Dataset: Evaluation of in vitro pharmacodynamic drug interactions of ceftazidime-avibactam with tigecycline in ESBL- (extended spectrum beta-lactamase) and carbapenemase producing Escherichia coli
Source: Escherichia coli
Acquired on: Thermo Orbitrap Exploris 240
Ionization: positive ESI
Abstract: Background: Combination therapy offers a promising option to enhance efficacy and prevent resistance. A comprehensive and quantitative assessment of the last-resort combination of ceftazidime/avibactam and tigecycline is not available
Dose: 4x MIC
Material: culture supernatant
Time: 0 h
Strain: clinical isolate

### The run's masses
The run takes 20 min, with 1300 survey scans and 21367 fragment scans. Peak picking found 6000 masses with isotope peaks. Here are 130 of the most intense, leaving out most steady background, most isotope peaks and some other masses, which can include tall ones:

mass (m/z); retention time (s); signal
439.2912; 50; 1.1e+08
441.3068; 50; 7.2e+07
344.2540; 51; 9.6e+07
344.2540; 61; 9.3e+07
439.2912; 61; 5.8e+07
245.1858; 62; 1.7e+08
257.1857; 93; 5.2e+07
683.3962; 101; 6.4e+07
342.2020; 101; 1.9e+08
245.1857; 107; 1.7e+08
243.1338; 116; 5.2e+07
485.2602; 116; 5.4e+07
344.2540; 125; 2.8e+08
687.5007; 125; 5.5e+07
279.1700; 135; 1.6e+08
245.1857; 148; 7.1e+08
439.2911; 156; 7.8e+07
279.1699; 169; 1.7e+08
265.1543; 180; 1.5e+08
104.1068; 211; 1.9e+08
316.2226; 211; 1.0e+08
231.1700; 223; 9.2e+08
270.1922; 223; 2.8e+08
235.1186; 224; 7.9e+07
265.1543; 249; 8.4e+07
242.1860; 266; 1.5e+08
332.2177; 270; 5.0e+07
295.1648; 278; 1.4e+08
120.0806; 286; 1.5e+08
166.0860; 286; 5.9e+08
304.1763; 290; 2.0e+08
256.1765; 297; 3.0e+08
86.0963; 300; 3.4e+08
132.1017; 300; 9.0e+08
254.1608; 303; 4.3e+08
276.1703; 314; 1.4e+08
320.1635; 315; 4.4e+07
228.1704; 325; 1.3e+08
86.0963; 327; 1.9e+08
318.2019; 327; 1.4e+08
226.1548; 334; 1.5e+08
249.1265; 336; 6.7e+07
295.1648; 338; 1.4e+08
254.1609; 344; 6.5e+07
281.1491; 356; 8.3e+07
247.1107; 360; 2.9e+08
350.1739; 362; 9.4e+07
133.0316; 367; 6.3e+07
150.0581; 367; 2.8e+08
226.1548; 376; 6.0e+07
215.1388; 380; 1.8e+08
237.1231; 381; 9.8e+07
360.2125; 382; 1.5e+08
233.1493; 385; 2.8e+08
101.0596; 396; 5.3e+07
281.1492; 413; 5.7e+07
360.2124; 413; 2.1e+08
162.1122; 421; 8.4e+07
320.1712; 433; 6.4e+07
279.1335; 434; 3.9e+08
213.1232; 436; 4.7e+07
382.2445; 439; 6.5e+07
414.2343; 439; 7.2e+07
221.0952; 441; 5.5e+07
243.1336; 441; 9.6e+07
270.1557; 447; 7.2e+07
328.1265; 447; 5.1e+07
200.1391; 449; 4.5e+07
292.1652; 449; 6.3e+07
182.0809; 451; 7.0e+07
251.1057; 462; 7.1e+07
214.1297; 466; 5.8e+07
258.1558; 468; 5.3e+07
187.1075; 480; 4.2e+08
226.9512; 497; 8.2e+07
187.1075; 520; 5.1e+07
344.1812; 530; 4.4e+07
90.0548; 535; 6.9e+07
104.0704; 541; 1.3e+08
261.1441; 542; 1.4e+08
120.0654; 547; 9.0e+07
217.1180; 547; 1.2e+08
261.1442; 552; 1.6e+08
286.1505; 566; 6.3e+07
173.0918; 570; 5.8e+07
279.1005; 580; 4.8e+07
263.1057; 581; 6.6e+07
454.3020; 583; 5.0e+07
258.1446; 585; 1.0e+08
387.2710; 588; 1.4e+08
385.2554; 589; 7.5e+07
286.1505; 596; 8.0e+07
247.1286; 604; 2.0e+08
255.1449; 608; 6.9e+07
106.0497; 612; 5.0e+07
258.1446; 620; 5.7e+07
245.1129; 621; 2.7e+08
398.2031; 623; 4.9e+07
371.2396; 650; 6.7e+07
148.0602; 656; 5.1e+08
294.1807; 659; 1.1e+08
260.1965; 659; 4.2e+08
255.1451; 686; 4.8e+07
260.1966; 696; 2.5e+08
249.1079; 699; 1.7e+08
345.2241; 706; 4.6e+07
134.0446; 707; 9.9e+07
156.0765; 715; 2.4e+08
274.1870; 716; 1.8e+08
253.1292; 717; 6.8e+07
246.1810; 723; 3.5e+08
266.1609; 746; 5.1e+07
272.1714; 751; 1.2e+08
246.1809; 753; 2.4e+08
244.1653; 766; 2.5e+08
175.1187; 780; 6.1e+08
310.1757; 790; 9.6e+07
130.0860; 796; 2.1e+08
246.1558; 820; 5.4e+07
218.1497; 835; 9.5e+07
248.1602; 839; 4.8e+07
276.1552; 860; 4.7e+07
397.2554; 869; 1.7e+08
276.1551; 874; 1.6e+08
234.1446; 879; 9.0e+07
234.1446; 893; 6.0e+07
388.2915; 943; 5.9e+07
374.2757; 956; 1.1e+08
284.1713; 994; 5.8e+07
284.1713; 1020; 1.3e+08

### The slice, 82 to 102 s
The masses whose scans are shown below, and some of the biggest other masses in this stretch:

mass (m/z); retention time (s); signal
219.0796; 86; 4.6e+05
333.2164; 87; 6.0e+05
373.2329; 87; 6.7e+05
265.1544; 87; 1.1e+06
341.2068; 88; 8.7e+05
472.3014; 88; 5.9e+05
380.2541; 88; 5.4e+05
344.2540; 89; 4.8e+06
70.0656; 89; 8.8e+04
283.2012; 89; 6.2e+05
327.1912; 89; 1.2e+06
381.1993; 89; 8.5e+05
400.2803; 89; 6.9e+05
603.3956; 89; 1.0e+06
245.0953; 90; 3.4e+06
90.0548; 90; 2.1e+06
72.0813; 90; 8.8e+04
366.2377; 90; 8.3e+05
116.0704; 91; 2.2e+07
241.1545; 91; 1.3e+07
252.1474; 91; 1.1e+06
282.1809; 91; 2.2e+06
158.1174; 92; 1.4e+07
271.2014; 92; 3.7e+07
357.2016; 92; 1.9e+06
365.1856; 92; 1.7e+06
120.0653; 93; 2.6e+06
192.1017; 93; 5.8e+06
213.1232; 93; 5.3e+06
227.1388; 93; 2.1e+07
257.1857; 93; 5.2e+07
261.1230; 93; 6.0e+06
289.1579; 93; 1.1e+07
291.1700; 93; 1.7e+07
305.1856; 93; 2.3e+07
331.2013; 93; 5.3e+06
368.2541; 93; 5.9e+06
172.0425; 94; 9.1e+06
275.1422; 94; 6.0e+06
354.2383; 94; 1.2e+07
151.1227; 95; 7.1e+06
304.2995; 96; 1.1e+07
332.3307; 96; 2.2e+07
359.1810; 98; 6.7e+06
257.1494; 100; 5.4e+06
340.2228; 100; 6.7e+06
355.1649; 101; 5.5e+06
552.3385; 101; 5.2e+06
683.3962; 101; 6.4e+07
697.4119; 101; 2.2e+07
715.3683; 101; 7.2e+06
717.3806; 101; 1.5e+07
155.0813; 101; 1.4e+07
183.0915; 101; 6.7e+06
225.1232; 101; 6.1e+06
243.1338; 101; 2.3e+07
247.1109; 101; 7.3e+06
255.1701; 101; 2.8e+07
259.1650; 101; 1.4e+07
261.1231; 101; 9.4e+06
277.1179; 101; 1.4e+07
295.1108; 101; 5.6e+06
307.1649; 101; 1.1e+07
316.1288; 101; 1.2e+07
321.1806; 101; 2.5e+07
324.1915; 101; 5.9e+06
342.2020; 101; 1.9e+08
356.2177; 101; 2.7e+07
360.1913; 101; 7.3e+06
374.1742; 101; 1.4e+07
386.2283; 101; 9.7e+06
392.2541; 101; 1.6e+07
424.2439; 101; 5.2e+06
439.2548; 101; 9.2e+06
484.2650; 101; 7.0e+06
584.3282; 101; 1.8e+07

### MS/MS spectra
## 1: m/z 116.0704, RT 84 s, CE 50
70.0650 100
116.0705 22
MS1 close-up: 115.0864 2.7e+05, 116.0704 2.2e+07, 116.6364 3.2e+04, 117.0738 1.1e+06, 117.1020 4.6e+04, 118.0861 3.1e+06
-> [M+H]+ of C5H9NO2: Proline, O=C(O)C1CCCN1. This scan alone may not settle the call. Estimated probability 0.90.
Possible structures for C5H9NO2 [M+H]+ (probability): Proline, O=C(O)C1CCCN1, p=0.90; something else, p=0.10
Peaks: 70.0650 C4H8N+ pyrrolinium (proline/pyrrolidine immonium); 116.0705 precursor

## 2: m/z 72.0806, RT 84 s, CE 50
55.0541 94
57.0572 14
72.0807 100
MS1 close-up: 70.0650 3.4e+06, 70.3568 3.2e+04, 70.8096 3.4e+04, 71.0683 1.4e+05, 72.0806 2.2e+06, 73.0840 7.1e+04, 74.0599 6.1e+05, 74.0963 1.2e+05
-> The ion is C4H10N+. May be an in-source fragment. Estimated probability 1.00.
Peaks: 55.0541 C4H7+ (loss of NH3); 72.0807 precursor

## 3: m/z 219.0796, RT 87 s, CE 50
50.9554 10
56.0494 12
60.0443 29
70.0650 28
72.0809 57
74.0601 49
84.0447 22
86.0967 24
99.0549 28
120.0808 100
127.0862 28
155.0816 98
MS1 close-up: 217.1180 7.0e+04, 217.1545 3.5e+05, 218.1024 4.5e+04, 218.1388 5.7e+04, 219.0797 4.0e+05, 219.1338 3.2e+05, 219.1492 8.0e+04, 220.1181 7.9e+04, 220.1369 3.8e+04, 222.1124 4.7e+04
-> Best ion formula, uncertain: C8H15N2O3S+. Estimated probability 0.65.
Peaks: 56.0494 C3H6N+; 60.0443 C2H6NO+; 70.0650 C4H8N+; 72.0809 C4H10N+; 74.0601 C3H8NO+; 84.0447 C4H6NO+; 86.0967 C5H12N+; 99.0549 C4H7N2O+; 120.0808 C8H10N+; 127.0862 C6H11N2O+ (loss of C2H4O2S); 155.0816 C7H11N2O2+ (loss of CH4OS)

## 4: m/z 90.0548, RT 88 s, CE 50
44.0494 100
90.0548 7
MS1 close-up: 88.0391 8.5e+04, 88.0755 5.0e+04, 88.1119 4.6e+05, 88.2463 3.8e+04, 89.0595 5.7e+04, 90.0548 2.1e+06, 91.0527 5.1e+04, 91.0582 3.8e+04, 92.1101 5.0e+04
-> Tentatively Alanine, CC(N)C(=O)O (C3H7NO2, [M+H]+). Estimated probability 0.51. Class: Carboxylic acids and derivatives.
Possible structures for C3H7NO2 [M+H]+ (probability): Alanine, CC(N)C(=O)O, p=0.51; Sarcosine, CNCC(=O)O, p=0.13; something else, p=0.36
Peaks: 44.0494 C2H6N+ (loss of CH2O2); 90.0548 precursor

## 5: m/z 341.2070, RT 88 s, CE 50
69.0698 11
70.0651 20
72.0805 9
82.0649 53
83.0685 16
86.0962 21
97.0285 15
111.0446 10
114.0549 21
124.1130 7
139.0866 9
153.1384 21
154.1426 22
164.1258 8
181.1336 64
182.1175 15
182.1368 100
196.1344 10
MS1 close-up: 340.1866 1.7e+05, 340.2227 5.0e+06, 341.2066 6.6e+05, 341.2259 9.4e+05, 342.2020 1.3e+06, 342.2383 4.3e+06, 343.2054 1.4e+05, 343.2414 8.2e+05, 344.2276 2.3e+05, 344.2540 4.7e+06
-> Best ion formula, uncertain: C17H29N2O5+. This ion alone may not settle the call. Estimated probability 0.82. The spectrum may be mixed.
Peaks: 69.0698 C5H9+; 70.0651 C4H8N+; 72.0805 C4H10N+; 82.0649 C5H8N+; 86.0962 C5H12N+; 97.0285 C5H5O2+; 111.0446 C6H7O2+; 114.0549 C5H8NO2+; 139.0866 C7H11N2O+; 153.1384 C9H17N2+; 181.1336 C10H17N2O+; 182.1175 C10H16NO2+

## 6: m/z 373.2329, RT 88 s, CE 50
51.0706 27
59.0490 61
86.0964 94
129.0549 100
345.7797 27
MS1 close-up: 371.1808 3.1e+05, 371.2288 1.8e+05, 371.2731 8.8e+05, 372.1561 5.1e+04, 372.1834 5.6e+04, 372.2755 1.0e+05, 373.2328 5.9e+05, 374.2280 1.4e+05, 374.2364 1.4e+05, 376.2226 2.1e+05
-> Best ion formula, uncertain: C18H33N2O6+. Estimated probability 0.52.
Possible structures for C18H32N2O6 [M+H]+ (probability): CC(C)CC(N)C(=O)OC1COC2C(OC(=O)C(N)CC(C)C)COC12, p=0.28; something else, p=0.72
Peaks: 59.0490 C3H7O+; 86.0964 C5H12N+; 129.0549 C6H9O3+

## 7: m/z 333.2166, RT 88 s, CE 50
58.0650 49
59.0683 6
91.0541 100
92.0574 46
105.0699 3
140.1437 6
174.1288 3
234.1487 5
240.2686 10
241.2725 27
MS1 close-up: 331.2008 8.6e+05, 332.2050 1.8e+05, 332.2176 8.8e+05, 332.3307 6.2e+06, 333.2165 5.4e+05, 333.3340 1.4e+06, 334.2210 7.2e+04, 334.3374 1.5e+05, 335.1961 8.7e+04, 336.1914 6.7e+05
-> Best ion formula, uncertain: C19H29N2O3+. Estimated probability 0.76. The spectrum may be mixed.
Peaks: 58.0650 C3H8N+; 91.0541 C7H7+; 140.1437 C9H18N+; 234.1487 C14H20NO2+ (loss of C5H9NO)

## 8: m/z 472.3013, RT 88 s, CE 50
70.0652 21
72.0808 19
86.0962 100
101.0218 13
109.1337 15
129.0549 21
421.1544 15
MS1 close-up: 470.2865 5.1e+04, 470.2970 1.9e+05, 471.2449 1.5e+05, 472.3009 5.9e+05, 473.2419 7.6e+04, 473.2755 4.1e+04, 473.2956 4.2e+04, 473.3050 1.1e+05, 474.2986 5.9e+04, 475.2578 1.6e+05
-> Ranked ion formulas (unconfirmed): C23H42N3O7+ 0.65. The first would be C23H41N3O7 as [M+H]+. If C23H42N3O7+: fragment formulas: 129.0549 C6H9O3+, 86.0962 C5H12N+, 72.0808 C4H10N+, 70.0652 C4H8N+. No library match.

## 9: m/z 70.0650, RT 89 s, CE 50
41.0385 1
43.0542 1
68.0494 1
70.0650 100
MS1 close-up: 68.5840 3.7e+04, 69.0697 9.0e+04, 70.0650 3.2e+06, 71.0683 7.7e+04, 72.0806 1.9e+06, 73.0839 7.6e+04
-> The ion is C4H8N+. Estimated probability 0.99.
Peaks: 41.0385 C3H5+ (loss of CH3N); 43.0542 C3H7+ (loss of HCN); 70.0650 precursor

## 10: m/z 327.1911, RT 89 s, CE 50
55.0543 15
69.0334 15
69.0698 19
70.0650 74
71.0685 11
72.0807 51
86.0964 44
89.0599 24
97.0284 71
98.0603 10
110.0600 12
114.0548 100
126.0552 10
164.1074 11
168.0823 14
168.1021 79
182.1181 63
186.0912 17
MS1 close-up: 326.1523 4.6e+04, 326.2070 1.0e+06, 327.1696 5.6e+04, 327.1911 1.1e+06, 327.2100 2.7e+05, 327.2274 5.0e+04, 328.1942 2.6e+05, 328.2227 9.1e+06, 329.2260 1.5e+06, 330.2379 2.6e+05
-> Best ion formula, uncertain: C16H27N2O5+. Estimated probability 0.65.
Peaks: 55.0543 C4H7+; 69.0334 C4H5O+; 69.0698 C5H9+; 70.0650 C4H8N+; 72.0807 C4H10N+; 86.0964 C5H12N+; 89.0599 C4H9O2+; 97.0284 C5H5O2+; 98.0603 C5H8NO+; 110.0600 C6H8NO+; 114.0548 C5H8NO2+; 126.0552 C6H8NO2+; 164.1074 C10H14NO+; 168.1021 C9H14NO2+; 182.1181 C10H16NO2+

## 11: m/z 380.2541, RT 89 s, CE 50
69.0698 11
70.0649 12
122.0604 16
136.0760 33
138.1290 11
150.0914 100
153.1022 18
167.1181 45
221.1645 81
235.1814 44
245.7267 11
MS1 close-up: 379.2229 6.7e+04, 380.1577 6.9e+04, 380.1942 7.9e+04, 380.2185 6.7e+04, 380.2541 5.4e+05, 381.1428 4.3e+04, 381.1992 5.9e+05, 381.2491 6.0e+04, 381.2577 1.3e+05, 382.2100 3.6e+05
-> Best ion formula, uncertain: C20H34N3O4+. Estimated probability 0.68.
Peaks: 69.0698 C5H9+; 70.0649 C4H8N+; 122.0604 C7H8NO+; 136.0760 C8H10NO+; 150.0914 C9H12NO+; 153.1022 C8H13N2O+; 167.1181 C9H15N2O+; 221.1645 C13H21N2O+

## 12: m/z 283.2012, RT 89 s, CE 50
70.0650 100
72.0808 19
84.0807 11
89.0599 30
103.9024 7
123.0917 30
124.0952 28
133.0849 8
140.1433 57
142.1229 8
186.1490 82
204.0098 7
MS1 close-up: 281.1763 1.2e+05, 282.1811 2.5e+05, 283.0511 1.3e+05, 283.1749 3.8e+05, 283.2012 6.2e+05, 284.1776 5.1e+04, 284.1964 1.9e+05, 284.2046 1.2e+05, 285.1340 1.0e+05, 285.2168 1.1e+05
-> C15H27N2O3+; most likely C15H26N2O3 as [M+H]+. No structure assigned. Estimated probability 0.76. Class: Carboxylic acids and derivatives.
Peaks: 70.0650 C4H8N+; 72.0808 C4H10N+; 84.0807 C5H10N+; 123.0917 C7H11N2+; 140.1433 C9H18N+; 142.1229 C8H16NO+; 186.1490 C10H20NO2+ (loss of C5H7NO)

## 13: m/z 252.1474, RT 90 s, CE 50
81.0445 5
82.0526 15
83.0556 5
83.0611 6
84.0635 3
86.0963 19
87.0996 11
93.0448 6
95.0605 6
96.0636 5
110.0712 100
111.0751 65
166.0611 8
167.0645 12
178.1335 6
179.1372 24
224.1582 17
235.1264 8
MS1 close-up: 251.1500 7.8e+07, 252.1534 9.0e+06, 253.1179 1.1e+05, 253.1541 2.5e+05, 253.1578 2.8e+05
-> Fragments with one fitting formula: 110.0712 C5H8N3+, 95.0605 C5H7N2+, 93.0448 C5H5N2+, 86.0963 C5H12N+, 81.0445 C4H5N2+. Often a marker: 110.0712 (histidine immonium), 86.0963 (leucine or isoleucine immonium); isomers are possible. No formula scored well. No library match. The spectrum may be mixed.

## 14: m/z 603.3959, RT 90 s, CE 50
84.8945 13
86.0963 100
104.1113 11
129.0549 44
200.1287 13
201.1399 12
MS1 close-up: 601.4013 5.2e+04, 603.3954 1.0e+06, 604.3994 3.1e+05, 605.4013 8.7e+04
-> Fragments with one fitting formula: 129.0549 C6H9O3+, 86.0963 C5H12N+. Often a marker: 86.0963 (leucine or isoleucine immonium); isomers are possible. No formula scored well. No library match.

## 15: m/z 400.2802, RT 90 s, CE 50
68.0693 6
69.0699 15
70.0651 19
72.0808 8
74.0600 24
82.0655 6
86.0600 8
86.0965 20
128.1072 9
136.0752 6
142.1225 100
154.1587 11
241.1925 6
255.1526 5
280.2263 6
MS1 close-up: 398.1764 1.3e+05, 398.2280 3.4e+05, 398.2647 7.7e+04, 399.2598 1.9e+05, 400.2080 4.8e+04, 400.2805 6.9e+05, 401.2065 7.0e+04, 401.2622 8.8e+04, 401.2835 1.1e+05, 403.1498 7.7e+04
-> Ion C20H38N3O5+; neutral C20H37N3O5, RDBE 4; structure open.
Peaks: 69.0699 C5H9+; 70.0651 C4H8N+; 72.0808 C4H10N+; 74.0600 C3H8NO+; 82.0655 C5H8N+; 86.0600 C4H8NO+; 86.0965 C5H12N+; 128.1072 C7H14NO+; 136.0752 C8H10NO+; 142.1225 C8H16NO+; 154.1587 C10H20N+; 280.2263 C17H30NO2+

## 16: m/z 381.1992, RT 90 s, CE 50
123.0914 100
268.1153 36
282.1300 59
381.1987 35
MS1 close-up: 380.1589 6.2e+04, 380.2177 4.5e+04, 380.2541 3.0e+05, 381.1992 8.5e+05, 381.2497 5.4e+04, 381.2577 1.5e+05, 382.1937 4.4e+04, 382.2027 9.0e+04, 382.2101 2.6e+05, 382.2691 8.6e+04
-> The ion is C17H30N2NaO6+. This scan alone may not settle the call. Estimated probability 0.97.
Peaks: 123.0914 C7H11N2+; 268.1153 C11H19NNaO5+; 282.1300 C12H21NNaO5+ (loss of C5H9NO); 381.1987 precursor

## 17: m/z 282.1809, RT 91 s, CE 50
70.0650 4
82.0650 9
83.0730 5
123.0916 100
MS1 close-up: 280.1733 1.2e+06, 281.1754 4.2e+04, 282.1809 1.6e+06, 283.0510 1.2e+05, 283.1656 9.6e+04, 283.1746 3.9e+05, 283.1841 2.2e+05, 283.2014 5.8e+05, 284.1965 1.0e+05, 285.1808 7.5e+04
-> C14H24N3O3+; most likely C14H23N3O3 as [M+H]+. No structure assigned. Estimated probability 0.86.
Peaks: 70.0650 C4H8N+; 82.0650 C5H8N+; 123.0916 C7H11N2+

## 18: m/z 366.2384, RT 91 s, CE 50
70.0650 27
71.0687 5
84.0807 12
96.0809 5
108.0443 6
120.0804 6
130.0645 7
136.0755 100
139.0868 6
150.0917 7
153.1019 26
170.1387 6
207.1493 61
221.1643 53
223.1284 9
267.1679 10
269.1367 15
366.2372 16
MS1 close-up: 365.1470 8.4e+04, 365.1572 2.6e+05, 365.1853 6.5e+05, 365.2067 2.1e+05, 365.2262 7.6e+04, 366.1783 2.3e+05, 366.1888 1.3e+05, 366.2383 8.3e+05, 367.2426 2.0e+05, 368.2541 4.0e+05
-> The ion is C19H32N3O4+. This ion alone may not settle the call. Estimated probability 0.91.
Peaks: 70.0650 C4H8N+; 84.0807 C5H10N+; 96.0809 C6H10N+; 108.0443 C6H6NO+; 120.0804 C8H10N+; 130.0645 C9H8N+; 136.0755 C8H10NO+; 139.0868 C7H11N2O+; 150.0917 C9H12NO+; 153.1019 C8H13N2O+; 207.1493 C12H19N2O+; 221.1643 C13H21N2O+; 269.1367 C12H19N3O4+•; 366.2372 precursor

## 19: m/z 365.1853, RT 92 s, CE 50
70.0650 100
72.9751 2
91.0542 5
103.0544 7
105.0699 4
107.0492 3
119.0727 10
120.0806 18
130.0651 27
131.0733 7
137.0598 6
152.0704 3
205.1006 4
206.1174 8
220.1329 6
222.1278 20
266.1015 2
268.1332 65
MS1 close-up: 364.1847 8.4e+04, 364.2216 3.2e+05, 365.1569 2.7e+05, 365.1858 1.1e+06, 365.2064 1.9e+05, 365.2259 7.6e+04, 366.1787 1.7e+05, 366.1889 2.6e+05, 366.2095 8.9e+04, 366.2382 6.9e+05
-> C22H25N2O3+; most likely C22H24N2O3 as [M+H]+. No structure assigned. Estimated probability 0.76. Class: Carboxylic acids and derivatives.
Peaks: 70.0650 C4H8N+; 91.0542 C7H7+; 103.0544 C8H7+; 120.0806 C8H10N+; 130.0651 C9H8N+; 137.0598 C8H9O2+; 206.1174 C12H16NO2+; 220.1329 C13H18NO2+; 222.1278 C16H16N+; 268.1332 C17H18NO2+ (loss of C5H7NO)

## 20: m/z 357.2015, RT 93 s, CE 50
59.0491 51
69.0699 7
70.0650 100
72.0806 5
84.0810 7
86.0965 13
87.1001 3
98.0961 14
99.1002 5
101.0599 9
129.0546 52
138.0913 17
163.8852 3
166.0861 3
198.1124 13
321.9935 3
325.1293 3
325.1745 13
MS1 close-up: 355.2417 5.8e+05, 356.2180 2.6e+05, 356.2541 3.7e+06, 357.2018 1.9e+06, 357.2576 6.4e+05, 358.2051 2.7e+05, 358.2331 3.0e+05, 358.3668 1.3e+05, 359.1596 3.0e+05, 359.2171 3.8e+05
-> C17H29N2O6+; most likely C17H28N2O6 as [M+H]+. No structure assigned. Estimated probability 0.96. Class: Carboxylic acids and derivatives.
Peaks: 59.0491 C3H7O+; 69.0699 C5H9+; 70.0650 C4H8N+; 72.0806 C4H10N+; 84.0810 C5H10N+; 86.0965 C5H12N+; 98.0961 C6H12N+; 101.0599 C5H9O2+; 129.0546 C6H9O3+; 138.0913 C8H12NO+; 198.1124 C10H16NO3+; 325.1745 C16H25N2O5+ (loss of CH4O)

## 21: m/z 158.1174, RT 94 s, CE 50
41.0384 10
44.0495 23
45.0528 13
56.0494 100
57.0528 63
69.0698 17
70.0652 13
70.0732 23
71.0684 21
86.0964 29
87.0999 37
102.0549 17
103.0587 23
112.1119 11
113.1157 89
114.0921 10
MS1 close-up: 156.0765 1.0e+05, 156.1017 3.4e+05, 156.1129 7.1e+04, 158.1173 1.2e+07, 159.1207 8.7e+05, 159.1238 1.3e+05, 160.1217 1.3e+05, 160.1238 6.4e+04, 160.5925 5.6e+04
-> C8H16NO2+; most likely C8H15NO2 as [M+H]+. No structure assigned. Some main peaks are unassigned, so the spectrum may be mixed.

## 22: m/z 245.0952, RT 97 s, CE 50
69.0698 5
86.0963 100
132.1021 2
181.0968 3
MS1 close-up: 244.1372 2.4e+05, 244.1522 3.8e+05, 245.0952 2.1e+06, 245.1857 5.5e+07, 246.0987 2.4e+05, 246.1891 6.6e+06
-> C10H17N2O3S+; most likely C10H16N2O3S as [M+H]+. No structure assigned. Estimated probability 0.76. Class: Carboxylic acids and derivatives. The spectrum may be mixed.
Possible structures for C10H16N2O3S [M+H]+ (probability): Cyclo(L-Pro-OMet), C[S+]([O-])CCC1NC(=O)C2CCCN2C1=O, p=0.15; something else, p=0.85
Peaks: 69.0698 C5H9+; 86.0963 C5H12N+

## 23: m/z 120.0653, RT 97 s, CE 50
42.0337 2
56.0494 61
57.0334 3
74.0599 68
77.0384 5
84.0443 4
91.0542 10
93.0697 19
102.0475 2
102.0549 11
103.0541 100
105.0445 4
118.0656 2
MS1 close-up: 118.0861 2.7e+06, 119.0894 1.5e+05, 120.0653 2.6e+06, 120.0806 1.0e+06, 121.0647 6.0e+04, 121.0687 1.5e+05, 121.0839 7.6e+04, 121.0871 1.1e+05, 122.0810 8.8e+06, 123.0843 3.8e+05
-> The ion is C4H10NO3+. Estimated probability 1.00.
Peaks: 56.0494 C3H6N+ (loss of CH2O2 + H2O); 74.0599 C3H8NO+ (loss of CH2O2); 102.0549 C4H8NO2+ (loss of H2O)

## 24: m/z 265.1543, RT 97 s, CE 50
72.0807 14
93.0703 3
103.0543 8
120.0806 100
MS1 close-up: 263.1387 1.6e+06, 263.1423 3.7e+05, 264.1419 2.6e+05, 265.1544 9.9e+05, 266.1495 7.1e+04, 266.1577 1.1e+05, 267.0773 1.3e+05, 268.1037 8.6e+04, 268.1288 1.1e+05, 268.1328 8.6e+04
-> [M+H]+ of C14H20N2O3; probably Phenylalanylvaline, CC(C)C(NC(=O)C(N)Cc1ccccc1)C(=O)O or a near isomer. Estimated probability 0.79.
Peaks: 72.0807 C4H10N+; 103.0543 C8H7+; 120.0806 C8H10N+

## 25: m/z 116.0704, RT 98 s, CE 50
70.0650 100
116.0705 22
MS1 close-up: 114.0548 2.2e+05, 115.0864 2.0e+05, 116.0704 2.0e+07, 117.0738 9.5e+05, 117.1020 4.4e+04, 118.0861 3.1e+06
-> C5H10NO2+; most likely C5H9NO2 as [M+H]+. No structure assigned. This scan alone may not settle the call. Estimated probability 0.78.
Possible structures for C5H9NO2 [M+H]+ (probability): Proline, O=C(O)C1CCCN1, p=0.33; something else, p=0.67
Peaks: 70.0650 C4H8N+ (loss of CH2O2); 116.0705 precursor

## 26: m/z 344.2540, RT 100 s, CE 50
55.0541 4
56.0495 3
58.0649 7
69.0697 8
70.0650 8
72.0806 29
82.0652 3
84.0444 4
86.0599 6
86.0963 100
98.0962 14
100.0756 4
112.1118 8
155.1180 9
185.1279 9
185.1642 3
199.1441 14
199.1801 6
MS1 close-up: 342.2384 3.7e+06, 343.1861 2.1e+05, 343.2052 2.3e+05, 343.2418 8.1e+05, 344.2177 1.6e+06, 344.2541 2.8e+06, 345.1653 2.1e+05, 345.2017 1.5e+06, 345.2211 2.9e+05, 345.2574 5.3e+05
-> [M+H]+ of C17H33N3O4; a weak lead is Leu-Ile-Val, CCC(C)C(NC(=O)C(N)CC(C)C)C(=O)NC(C(=O)O)C(C)C or something close to it. Estimated probability 0.51.
Peaks: 58.0649 C3H8N+; 69.0697 C5H9+; 70.0650 C4H8N+; 72.0806 C4H10N+; 86.0599 C4H8NO+; 86.0963 C5H12N+; 98.0962 C6H12N+; 112.1118 C7H14N+; 155.1180 C8H15N2O+; 185.1279 C9H17N2O2+; 199.1441 C10H19N2O2+; 199.1801 C11H23N2O+

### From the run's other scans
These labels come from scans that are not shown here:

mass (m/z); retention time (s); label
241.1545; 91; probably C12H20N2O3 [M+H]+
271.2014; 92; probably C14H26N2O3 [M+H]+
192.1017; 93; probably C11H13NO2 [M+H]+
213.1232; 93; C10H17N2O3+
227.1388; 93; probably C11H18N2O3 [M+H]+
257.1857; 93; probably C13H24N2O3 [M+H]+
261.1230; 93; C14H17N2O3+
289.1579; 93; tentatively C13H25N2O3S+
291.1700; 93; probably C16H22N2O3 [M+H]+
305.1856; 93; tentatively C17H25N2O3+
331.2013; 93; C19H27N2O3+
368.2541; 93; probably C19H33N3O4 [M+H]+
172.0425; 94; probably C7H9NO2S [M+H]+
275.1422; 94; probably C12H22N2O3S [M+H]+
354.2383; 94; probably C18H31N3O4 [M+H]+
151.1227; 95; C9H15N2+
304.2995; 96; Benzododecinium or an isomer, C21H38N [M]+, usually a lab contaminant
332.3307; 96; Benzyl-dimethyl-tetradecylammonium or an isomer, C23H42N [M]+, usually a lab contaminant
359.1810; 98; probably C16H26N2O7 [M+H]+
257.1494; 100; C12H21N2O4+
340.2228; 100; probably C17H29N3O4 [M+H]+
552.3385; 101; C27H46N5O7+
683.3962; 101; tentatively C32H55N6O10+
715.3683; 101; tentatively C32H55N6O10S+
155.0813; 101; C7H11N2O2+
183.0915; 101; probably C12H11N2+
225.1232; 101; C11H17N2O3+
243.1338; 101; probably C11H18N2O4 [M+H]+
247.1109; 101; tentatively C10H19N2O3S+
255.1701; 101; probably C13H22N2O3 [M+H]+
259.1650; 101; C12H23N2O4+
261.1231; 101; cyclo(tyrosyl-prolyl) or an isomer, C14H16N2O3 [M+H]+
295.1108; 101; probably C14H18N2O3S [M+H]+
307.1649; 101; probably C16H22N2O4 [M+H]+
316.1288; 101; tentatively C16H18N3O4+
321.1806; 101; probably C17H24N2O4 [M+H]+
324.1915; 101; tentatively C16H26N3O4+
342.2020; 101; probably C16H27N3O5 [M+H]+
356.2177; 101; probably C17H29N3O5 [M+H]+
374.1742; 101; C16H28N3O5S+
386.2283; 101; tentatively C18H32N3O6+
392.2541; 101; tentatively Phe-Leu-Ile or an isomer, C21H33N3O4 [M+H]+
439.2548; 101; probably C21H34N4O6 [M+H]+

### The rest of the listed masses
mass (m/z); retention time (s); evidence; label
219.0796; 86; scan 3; tentatively C8H15N2O3S+
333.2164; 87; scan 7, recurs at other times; tentatively C19H29N2O3+ (the spectrum may be mixed) (perhaps background, or a peak's tail)
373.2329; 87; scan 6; tentatively C18H33N2O6+
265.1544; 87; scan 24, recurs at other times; likely Phenylalanylvaline or an isomer, C14H20N2O3 [M+H]+ (perhaps background, or a peak's tail)
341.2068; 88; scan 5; tentatively C17H29N2O5+ (the spectrum may be mixed)
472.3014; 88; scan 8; no label
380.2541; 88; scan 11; tentatively C20H34N3O4+
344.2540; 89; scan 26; tentatively Leu-Ile-Val or an isomer, C17H33N3O4 [M+H]+
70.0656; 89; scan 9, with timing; C4H8N+, probably an in-source fragment of the molecule that gives 400.2803 (C20H38N3O5+)
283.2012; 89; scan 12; probably C15H26N2O3 [M+H]+
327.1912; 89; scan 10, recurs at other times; tentatively C16H27N2O5+ (perhaps background, or a peak's tail)
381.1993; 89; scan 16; probably C17H30N2NaO6+
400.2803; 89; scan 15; C20H38N3O5+
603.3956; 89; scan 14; no label
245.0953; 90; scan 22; probably C10H16N2O3S [M+H]+ (the spectrum may be mixed)
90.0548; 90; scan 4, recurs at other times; tentatively Alanine, C3H7NO2 [M+H]+ (perhaps background, or a peak's tail)
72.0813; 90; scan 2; C4H10N+
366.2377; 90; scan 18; probably C19H32N3O4+
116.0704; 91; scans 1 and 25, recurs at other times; likely Proline, C5H9NO2 [M+H]+ (perhaps background, or a peak's tail)
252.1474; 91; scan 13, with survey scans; probably an isotope peak of 251.1500
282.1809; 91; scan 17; probably C14H23N3O3 [M+H]+
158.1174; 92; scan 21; probably C8H15NO2 [M+H]+ (the spectrum may be mixed)
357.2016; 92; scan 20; probably C17H28N2O6 [M+H]+
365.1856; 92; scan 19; probably C22H24N2O3 [M+H]+
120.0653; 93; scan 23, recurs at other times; C4H10NO3+ (perhaps background, or a peak's tail)
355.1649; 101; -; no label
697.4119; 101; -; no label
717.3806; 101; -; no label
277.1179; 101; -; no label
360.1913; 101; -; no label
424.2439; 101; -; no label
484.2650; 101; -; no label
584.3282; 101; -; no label